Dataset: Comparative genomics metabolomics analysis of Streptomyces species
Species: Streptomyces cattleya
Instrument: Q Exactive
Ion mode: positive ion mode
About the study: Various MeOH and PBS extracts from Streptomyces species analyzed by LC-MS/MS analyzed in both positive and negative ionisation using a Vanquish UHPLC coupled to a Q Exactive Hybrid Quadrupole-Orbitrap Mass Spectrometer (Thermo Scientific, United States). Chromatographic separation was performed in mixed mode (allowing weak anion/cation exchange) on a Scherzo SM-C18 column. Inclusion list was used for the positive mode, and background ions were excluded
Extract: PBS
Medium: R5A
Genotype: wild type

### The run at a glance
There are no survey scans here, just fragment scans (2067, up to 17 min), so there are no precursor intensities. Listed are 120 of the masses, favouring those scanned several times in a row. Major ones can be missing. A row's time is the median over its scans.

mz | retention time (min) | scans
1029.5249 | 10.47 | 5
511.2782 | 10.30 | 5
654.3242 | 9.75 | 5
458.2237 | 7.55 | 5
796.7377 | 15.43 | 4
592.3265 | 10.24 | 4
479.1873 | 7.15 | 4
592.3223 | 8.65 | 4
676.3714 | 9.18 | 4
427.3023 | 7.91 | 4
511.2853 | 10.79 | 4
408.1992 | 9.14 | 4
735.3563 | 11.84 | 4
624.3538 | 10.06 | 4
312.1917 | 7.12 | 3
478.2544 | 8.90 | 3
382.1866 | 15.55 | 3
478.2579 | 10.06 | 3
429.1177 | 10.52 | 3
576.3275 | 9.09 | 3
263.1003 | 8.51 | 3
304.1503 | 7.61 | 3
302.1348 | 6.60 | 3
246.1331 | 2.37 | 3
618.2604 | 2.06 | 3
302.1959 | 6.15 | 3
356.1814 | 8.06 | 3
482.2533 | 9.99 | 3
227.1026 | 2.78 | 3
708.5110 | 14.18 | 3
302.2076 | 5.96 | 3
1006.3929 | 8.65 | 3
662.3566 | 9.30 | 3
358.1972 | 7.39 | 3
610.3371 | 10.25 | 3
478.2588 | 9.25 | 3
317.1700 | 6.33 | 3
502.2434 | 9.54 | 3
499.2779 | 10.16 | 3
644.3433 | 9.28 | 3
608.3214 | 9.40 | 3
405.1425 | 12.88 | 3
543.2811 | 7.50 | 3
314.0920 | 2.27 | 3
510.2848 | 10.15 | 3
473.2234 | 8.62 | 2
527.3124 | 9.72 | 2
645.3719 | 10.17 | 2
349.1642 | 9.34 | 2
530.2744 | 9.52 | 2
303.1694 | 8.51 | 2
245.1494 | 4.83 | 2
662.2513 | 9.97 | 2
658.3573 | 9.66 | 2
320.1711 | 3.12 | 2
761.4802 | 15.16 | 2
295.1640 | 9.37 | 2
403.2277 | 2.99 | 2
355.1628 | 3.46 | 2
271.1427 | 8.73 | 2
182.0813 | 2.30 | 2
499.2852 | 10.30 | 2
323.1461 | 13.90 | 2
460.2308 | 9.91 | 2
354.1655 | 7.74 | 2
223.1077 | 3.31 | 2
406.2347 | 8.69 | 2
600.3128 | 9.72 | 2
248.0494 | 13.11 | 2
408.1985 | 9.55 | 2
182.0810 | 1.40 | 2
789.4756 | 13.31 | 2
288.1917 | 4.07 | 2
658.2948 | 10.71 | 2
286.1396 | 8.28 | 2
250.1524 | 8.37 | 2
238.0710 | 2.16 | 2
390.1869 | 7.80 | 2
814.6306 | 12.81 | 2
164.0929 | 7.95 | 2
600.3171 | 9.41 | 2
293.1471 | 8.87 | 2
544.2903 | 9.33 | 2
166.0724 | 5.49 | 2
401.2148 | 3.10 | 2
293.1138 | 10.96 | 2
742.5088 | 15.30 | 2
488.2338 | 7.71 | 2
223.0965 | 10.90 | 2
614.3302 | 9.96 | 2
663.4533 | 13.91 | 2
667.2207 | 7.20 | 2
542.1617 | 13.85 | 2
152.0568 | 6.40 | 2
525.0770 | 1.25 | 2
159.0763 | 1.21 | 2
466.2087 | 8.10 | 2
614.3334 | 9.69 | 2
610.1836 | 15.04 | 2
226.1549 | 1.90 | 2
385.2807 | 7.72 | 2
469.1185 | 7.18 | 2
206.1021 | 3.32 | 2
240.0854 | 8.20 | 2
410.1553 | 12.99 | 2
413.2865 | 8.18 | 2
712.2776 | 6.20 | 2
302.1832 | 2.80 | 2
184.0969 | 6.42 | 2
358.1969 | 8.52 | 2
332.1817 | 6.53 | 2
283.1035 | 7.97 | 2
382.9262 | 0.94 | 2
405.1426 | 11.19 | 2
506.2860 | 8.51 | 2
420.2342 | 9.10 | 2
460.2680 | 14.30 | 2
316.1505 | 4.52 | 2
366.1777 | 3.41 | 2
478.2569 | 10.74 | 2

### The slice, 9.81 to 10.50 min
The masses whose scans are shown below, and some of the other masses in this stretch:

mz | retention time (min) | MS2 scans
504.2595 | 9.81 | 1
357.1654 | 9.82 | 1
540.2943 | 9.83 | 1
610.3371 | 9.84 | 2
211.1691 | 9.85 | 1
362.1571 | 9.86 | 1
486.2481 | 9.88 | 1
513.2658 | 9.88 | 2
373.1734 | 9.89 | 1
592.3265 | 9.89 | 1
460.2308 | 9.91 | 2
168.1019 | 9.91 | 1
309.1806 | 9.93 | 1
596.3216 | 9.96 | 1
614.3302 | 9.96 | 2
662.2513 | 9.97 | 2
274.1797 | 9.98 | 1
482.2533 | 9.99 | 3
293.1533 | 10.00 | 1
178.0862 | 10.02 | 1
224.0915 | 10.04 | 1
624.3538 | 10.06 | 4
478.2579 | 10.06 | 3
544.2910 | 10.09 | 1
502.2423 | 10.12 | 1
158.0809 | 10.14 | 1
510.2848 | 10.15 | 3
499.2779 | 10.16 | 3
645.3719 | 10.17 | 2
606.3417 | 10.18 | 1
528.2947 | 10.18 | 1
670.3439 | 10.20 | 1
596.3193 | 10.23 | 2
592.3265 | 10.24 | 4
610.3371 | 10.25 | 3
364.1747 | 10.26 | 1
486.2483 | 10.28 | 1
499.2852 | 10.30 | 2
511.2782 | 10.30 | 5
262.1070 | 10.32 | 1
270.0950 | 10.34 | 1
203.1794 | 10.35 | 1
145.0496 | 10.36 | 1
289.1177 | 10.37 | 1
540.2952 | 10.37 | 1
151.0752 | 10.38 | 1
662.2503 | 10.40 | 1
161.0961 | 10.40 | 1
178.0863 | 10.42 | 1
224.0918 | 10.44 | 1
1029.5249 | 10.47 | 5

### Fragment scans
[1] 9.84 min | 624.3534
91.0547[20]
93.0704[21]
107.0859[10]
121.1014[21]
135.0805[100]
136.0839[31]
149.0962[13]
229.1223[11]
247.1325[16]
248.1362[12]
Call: By mass alone: 149.0962 C10H13O+, 135.0805 C9H11O+, 121.1014 C9H13+, 93.0704 C7H9+, 91.0547 C7H7+.

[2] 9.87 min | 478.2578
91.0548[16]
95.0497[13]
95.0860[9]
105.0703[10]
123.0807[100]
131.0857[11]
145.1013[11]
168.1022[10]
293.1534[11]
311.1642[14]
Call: By mass alone: 145.1013 C11H13+, 131.0857 C10H11+, 123.0807 C8H11O+, 95.0497 C6H7O+, 91.0548 C7H7+. Candidate ion formulas, none certain: C29H36NO5+ 0.27.

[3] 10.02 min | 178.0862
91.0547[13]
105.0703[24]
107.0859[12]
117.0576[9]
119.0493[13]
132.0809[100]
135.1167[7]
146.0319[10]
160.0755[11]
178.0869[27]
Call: The ion is C10H12NO2+.

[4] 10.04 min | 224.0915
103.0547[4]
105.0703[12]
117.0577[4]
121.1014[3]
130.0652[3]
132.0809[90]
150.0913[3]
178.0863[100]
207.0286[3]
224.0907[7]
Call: C11H14NO4+; most likely C11H13NO4 as [M+H]+. No structure assigned. Class: Carboxylic acids and derivatives.
Possible structures for C11H13NO4 [M+H]+ (probability): 2-(carboxymethylamino)-3-phenylpropanoic acid, O=C(O)CNC(Cc1ccccc1)C(=O)O 0.38 | other 0.62

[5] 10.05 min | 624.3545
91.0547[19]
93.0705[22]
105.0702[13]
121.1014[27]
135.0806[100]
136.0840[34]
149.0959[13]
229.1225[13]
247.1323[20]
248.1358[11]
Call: By mass alone: 135.0806 C9H11O+, 121.1014 C9H13+, 105.0702 C8H9+, 93.0705 C7H9+, 91.0547 C7H7+.

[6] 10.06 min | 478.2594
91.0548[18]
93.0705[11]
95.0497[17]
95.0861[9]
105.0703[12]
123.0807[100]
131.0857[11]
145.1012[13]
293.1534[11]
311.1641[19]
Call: By mass alone: 145.1012 C11H13+, 123.0807 C8H11O+, 105.0703 C8H9+, 95.0497 C6H7O+, 91.0548 C7H7+. Candidate ion formulas, none certain: C29H36NO5+ 0.73. If right, neutral C29H35NO5, [M+H]+.

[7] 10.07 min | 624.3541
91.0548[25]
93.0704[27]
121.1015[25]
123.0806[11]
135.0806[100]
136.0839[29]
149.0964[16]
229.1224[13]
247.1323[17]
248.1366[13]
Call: By mass alone: 149.0964 C10H13O+, 135.0806 C9H11O+, 121.1015 C9H13+, 93.0704 C7H9+, 91.0548 C7H7+.

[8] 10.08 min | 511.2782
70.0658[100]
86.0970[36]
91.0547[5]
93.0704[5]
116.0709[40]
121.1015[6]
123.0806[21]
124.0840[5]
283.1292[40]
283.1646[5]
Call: Ion formula probably C29H39N2O6+. This scan alone may not settle the call.

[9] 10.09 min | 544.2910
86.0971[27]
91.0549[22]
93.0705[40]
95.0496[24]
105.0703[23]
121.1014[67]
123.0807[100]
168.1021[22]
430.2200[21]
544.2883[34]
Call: The ion is C30H42NO8+.

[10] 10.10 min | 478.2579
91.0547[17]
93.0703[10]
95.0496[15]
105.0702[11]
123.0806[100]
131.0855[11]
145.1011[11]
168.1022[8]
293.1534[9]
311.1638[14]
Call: By mass alone: 145.1011 C11H13+, 123.0806 C8H11O+, 105.0702 C8H9+, 95.0496 C6H7O+, 91.0547 C7H7+. Candidate ion formulas, none certain: C29H36NO5+ 0.34.

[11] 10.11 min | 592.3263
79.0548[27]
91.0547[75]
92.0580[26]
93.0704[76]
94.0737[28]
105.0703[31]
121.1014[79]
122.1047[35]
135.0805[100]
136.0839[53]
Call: By mass alone: 135.0805 C9H11O+, 121.1014 C9H13+, 105.0703 C8H9+, 93.0704 C7H9+, 91.0547 C7H7+. Candidate ion formulas, none certain: C35H46NO7+ 0.27.

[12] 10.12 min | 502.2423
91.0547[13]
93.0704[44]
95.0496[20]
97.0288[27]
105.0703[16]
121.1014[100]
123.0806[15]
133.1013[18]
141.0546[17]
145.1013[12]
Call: By mass alone: 133.1013 C10H13+, 121.1014 C9H13+, 97.0288 C5H5O2+, 95.0496 C6H7O+, 93.0704 C7H9+. Candidate ion formulas, none certain: C27H36NO8+ 0.17.

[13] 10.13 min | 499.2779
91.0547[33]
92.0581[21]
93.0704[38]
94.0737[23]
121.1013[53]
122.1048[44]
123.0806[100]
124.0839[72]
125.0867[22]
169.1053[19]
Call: By mass alone: 123.0806 C8H11O+, 121.1013 C9H13+, 93.0704 C7H9+, 91.0547 C7H7+.

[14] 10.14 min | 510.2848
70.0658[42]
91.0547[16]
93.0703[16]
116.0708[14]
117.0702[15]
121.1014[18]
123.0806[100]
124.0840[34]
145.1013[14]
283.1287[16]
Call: By mass alone: 123.0806 C8H11O+, 121.1014 C9H13+, 93.0703 C7H9+, 91.0547 C7H7+, 70.0658 C4H8N+.

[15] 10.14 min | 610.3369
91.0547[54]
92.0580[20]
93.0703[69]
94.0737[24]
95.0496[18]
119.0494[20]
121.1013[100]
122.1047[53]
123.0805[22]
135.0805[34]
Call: By mass alone: 135.0805 C9H11O+, 123.0805 C8H11O+, 121.1013 C9H13+, 93.0703 C7H9+, 91.0547 C7H7+. Candidate ion formulas, none certain: C35H48NO8+ 0.38.

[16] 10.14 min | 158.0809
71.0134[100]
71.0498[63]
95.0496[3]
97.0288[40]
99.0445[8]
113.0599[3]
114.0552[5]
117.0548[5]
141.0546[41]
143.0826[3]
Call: The ion is C7H12NO3+.

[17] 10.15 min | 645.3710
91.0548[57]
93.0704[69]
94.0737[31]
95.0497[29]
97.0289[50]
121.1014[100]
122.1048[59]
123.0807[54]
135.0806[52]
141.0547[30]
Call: By mass alone: 135.0806 C9H11O+, 123.0807 C8H11O+, 121.1014 C9H13+, 93.0704 C7H9+, 91.0548 C7H7+.

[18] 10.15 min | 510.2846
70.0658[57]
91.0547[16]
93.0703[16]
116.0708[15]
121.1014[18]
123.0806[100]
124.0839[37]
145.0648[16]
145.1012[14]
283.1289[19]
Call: By mass alone: 123.0806 C8H11O+, 121.1014 C9H13+, 93.0703 C7H9+, 91.0547 C7H7+, 70.0658 C4H8N+.

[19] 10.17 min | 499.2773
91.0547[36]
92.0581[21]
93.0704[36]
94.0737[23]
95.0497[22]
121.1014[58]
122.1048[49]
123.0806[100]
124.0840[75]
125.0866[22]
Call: By mass alone: 123.0806 C8H11O+, 121.1014 C9H13+, 95.0497 C6H7O+, 93.0704 C7H9+, 91.0547 C7H7+.

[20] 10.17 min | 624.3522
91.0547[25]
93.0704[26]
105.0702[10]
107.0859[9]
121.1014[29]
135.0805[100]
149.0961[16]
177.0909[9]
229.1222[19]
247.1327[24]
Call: By mass alone: 149.0961 C10H13O+, 135.0805 C9H11O+, 121.1014 C9H13+, 93.0704 C7H9+, 91.0547 C7H7+. Candidate ion formulas, none certain: C36H50NO8+ 0.46.

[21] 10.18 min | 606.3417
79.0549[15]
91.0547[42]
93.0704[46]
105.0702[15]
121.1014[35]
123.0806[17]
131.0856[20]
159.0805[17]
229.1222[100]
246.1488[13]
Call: By mass alone: 131.0856 C10H11+, 123.0806 C8H11O+, 121.1014 C9H13+, 93.0704 C7H9+, 91.0547 C7H7+. Candidate ion formulas, none certain: C36H48NO7+ 0.47.

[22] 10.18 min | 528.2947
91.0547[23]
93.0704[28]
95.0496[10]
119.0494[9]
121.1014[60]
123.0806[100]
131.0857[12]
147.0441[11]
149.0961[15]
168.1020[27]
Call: By mass alone: 149.0961 C10H13O+, 123.0806 C8H11O+, 121.1014 C9H13+, 93.0704 C7H9+, 91.0547 C7H7+. Candidate ion formulas, none certain: C30H42NO7+ 0.65.

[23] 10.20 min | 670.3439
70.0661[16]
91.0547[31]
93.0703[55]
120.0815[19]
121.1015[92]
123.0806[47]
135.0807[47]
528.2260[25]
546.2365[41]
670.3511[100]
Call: By mass alone: 135.0807 C9H11O+, 123.0806 C8H11O+, 121.1015 C9H13+, 93.0703 C7H9+, 91.0547 C7H7+.

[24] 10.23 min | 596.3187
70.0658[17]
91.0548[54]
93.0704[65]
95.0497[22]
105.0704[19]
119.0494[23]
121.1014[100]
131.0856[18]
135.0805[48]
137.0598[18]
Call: By mass alone: 135.0805 C9H11O+, 121.1014 C9H13+, 95.0497 C6H7O+, 93.0704 C7H9+, 91.0548 C7H7+. Candidate ion formulas, none certain: C32H47NNaO8+ 0.13; C29H46N3O10+ 0.12.

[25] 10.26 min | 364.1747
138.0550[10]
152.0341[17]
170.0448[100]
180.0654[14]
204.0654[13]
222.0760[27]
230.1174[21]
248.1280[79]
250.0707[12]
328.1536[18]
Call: C19H26NO6+; most likely C19H25NO6 as [M+H]+. No structure assigned.

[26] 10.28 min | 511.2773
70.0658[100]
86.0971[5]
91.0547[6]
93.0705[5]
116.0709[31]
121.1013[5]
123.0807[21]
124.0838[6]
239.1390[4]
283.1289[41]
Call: By mass alone: 123.0807 C8H11O+, 121.1013 C9H13+, 116.0709 C5H10NO2+, 91.0547 C7H7+, 70.0658 C4H8N+.

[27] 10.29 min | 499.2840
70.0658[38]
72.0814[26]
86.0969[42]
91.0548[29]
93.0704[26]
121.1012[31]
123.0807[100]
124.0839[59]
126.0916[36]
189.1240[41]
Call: By mass alone: 126.0916 C7H12NO+, 123.0807 C8H11O+, 121.1012 C9H13+, 86.0969 C5H12N+, 70.0658 C4H8N+.

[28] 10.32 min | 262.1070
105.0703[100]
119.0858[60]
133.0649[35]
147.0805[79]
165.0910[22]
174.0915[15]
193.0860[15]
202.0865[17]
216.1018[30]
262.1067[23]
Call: The ion is C14H16NO4+.

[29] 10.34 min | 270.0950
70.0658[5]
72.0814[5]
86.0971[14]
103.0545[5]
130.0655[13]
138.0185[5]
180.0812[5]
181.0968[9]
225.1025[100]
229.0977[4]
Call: By mass alone: 130.0655 C9H8N+, 86.0971 C5H12N+, 72.0814 C4H10N+.

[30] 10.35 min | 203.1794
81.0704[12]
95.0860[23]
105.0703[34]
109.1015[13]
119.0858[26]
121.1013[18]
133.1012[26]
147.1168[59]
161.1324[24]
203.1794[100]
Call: The ion is C15H23+.

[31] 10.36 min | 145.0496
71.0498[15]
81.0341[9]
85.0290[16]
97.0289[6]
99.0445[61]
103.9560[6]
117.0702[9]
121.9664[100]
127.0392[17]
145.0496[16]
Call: Losses from the precursor: H2O to 127.0392, CH2O2 to 99.0445, C2H4O2 to 85.0290, C2H2O3 to 71.0498. The ion is C6H9O4+.

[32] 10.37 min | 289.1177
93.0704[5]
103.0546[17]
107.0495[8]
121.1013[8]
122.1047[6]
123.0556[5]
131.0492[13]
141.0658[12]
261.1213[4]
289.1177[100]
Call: By mass alone: 141.0658 C6H9N2O2+, 121.1013 C9H13+, 107.0495 C7H7O+, 103.0546 C8H7+, 93.0704 C7H9+. Candidate ion formulas, none certain: C15H17N2O4+ 0.78. If right, neutral C15H16N2O4, [M+H]+.

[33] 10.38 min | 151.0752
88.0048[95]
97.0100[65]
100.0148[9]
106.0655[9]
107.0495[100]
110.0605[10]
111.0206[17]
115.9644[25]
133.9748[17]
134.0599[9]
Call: C9H11O2+; most likely C9H10O2 as [M+H]+. No structure assigned. Some main peaks are unassigned, so the spectrum may be mixed.

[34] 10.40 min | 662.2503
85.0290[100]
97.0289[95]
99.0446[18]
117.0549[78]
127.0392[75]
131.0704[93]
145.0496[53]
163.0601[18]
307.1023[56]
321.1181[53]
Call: The ion is C25H44NO19+.

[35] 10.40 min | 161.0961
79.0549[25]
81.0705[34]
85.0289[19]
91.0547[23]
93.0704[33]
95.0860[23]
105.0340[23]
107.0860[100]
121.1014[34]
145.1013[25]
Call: The ion is C11H13O+.

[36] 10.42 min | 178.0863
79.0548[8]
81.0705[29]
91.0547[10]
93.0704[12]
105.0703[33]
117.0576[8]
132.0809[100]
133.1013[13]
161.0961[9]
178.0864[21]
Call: The ion is C10H12NO2+.

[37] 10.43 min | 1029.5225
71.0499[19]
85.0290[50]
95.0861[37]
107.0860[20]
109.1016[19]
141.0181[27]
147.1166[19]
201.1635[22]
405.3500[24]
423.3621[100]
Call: Likely Pisumsaponin I, CC1OC(OC2C(OC3C(OC4CCC5(C)C(CCC6(C)C5CC=C5C7CC(C)(C)CC(OC(=O)CC(=O)O)C7(C)CCC56C)C4(C)CO)OC(C(=O)O)C(O)C3O)OC(CO)C(O)C2O)C(O)C(O)C1O or a close isomer (C51H80O21, [M+H]+). Class: Prenol lipids.
Possible structures for C51H80O21 [M+H]+ (probability): Pisumsaponin I, CC1OC(OC2C(OC3C(OC4CCC5(C)C(CCC6(C)C5CC=C5C7CC(C)(C)CC(OC(=O)CC(=O)O)C7(C)CCC56C)C4(C)CO)OC(C(=O)O)C(O)C3O)OC(CO)C(O)C2O)C(O)C(O)C1O 0.08 | 3-(4'O-Malonyl)Rha(1-2)Gal(1-2)GluA-Soyasaponenol B( NMR), CC1OC(OC2C(OC3C(OC4CCC5(C)C(CCC6(C)C5CC=C5C7CC(C)(C)CC(O)C7(C)CCC56C)C4(C)CO)OC(C(=O)O)C(O)C3O)OC(CO)C(O)C2O)C(O)C(O)C1OC(=O)CC(=O)O 0.06 | other 0.86

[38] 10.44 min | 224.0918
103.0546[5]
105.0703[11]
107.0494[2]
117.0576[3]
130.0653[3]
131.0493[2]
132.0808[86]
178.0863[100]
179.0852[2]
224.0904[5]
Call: C11H14NO4+; most likely C11H13NO4 as [M+H]+. No structure assigned.
Possible structures for C11H13NO4 [M+H]+ (probability): 2-(carboxymethylamino)-3-phenylpropanoic acid, O=C(O)CNC(Cc1ccccc1)C(=O)O 0.38 | other 0.62

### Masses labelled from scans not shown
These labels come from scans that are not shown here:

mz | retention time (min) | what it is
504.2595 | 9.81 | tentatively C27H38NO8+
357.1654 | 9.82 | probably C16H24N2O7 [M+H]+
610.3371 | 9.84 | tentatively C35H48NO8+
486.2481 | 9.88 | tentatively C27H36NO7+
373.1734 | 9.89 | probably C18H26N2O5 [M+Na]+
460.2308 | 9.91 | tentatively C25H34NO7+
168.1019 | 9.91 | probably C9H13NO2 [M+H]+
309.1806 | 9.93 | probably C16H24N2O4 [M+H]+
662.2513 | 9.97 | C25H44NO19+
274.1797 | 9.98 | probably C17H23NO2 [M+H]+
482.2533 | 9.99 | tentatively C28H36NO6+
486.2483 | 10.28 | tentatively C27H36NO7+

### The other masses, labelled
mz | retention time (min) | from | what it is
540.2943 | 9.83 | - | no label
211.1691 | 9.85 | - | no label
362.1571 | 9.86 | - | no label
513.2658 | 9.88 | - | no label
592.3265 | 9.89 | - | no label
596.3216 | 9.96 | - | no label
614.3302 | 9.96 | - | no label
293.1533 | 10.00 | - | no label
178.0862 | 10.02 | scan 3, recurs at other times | C10H12NO2+ (perhaps background, or a peak's tail)
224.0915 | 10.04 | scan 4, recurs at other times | probably C11H13NO4 [M+H]+ (perhaps background, or a peak's tail)
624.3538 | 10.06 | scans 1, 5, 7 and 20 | no label
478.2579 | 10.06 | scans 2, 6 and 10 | no label
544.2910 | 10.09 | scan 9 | C30H42NO8+
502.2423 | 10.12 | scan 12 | no label
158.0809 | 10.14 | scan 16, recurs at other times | C7H12NO3+ (perhaps background, or a peak's tail)
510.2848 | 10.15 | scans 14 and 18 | no label
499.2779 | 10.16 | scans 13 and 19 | no label
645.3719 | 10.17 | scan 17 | no label
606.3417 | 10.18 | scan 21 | no label
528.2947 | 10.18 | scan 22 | no label
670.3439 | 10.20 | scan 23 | no label
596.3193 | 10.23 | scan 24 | no label
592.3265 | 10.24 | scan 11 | no label
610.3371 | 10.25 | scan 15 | no label
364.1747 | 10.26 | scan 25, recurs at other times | probably C19H25NO6 [M+H]+ (perhaps background, or a peak's tail)
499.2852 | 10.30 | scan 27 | no label
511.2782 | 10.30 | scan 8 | tentatively C29H39N2O6+
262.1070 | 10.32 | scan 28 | C14H16NO4+
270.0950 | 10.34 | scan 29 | no label
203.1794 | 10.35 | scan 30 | C15H23+
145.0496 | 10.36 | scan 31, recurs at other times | C6H9O4+ (perhaps background, or a peak's tail)
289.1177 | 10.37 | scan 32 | no label
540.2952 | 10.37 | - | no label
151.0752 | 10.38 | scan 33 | probably C9H10O2 [M+H]+ (the spectrum may be mixed)
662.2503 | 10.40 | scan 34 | C25H44NO19+
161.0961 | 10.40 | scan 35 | C11H13O+
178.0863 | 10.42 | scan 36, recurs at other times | C10H12NO2+ (perhaps background, or a peak's tail)
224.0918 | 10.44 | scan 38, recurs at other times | probably C11H13NO4 [M+H]+ (perhaps background, or a peak's tail)
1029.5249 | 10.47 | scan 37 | likely Pisumsaponin I or an isomer, C51H80O21 [M+H]+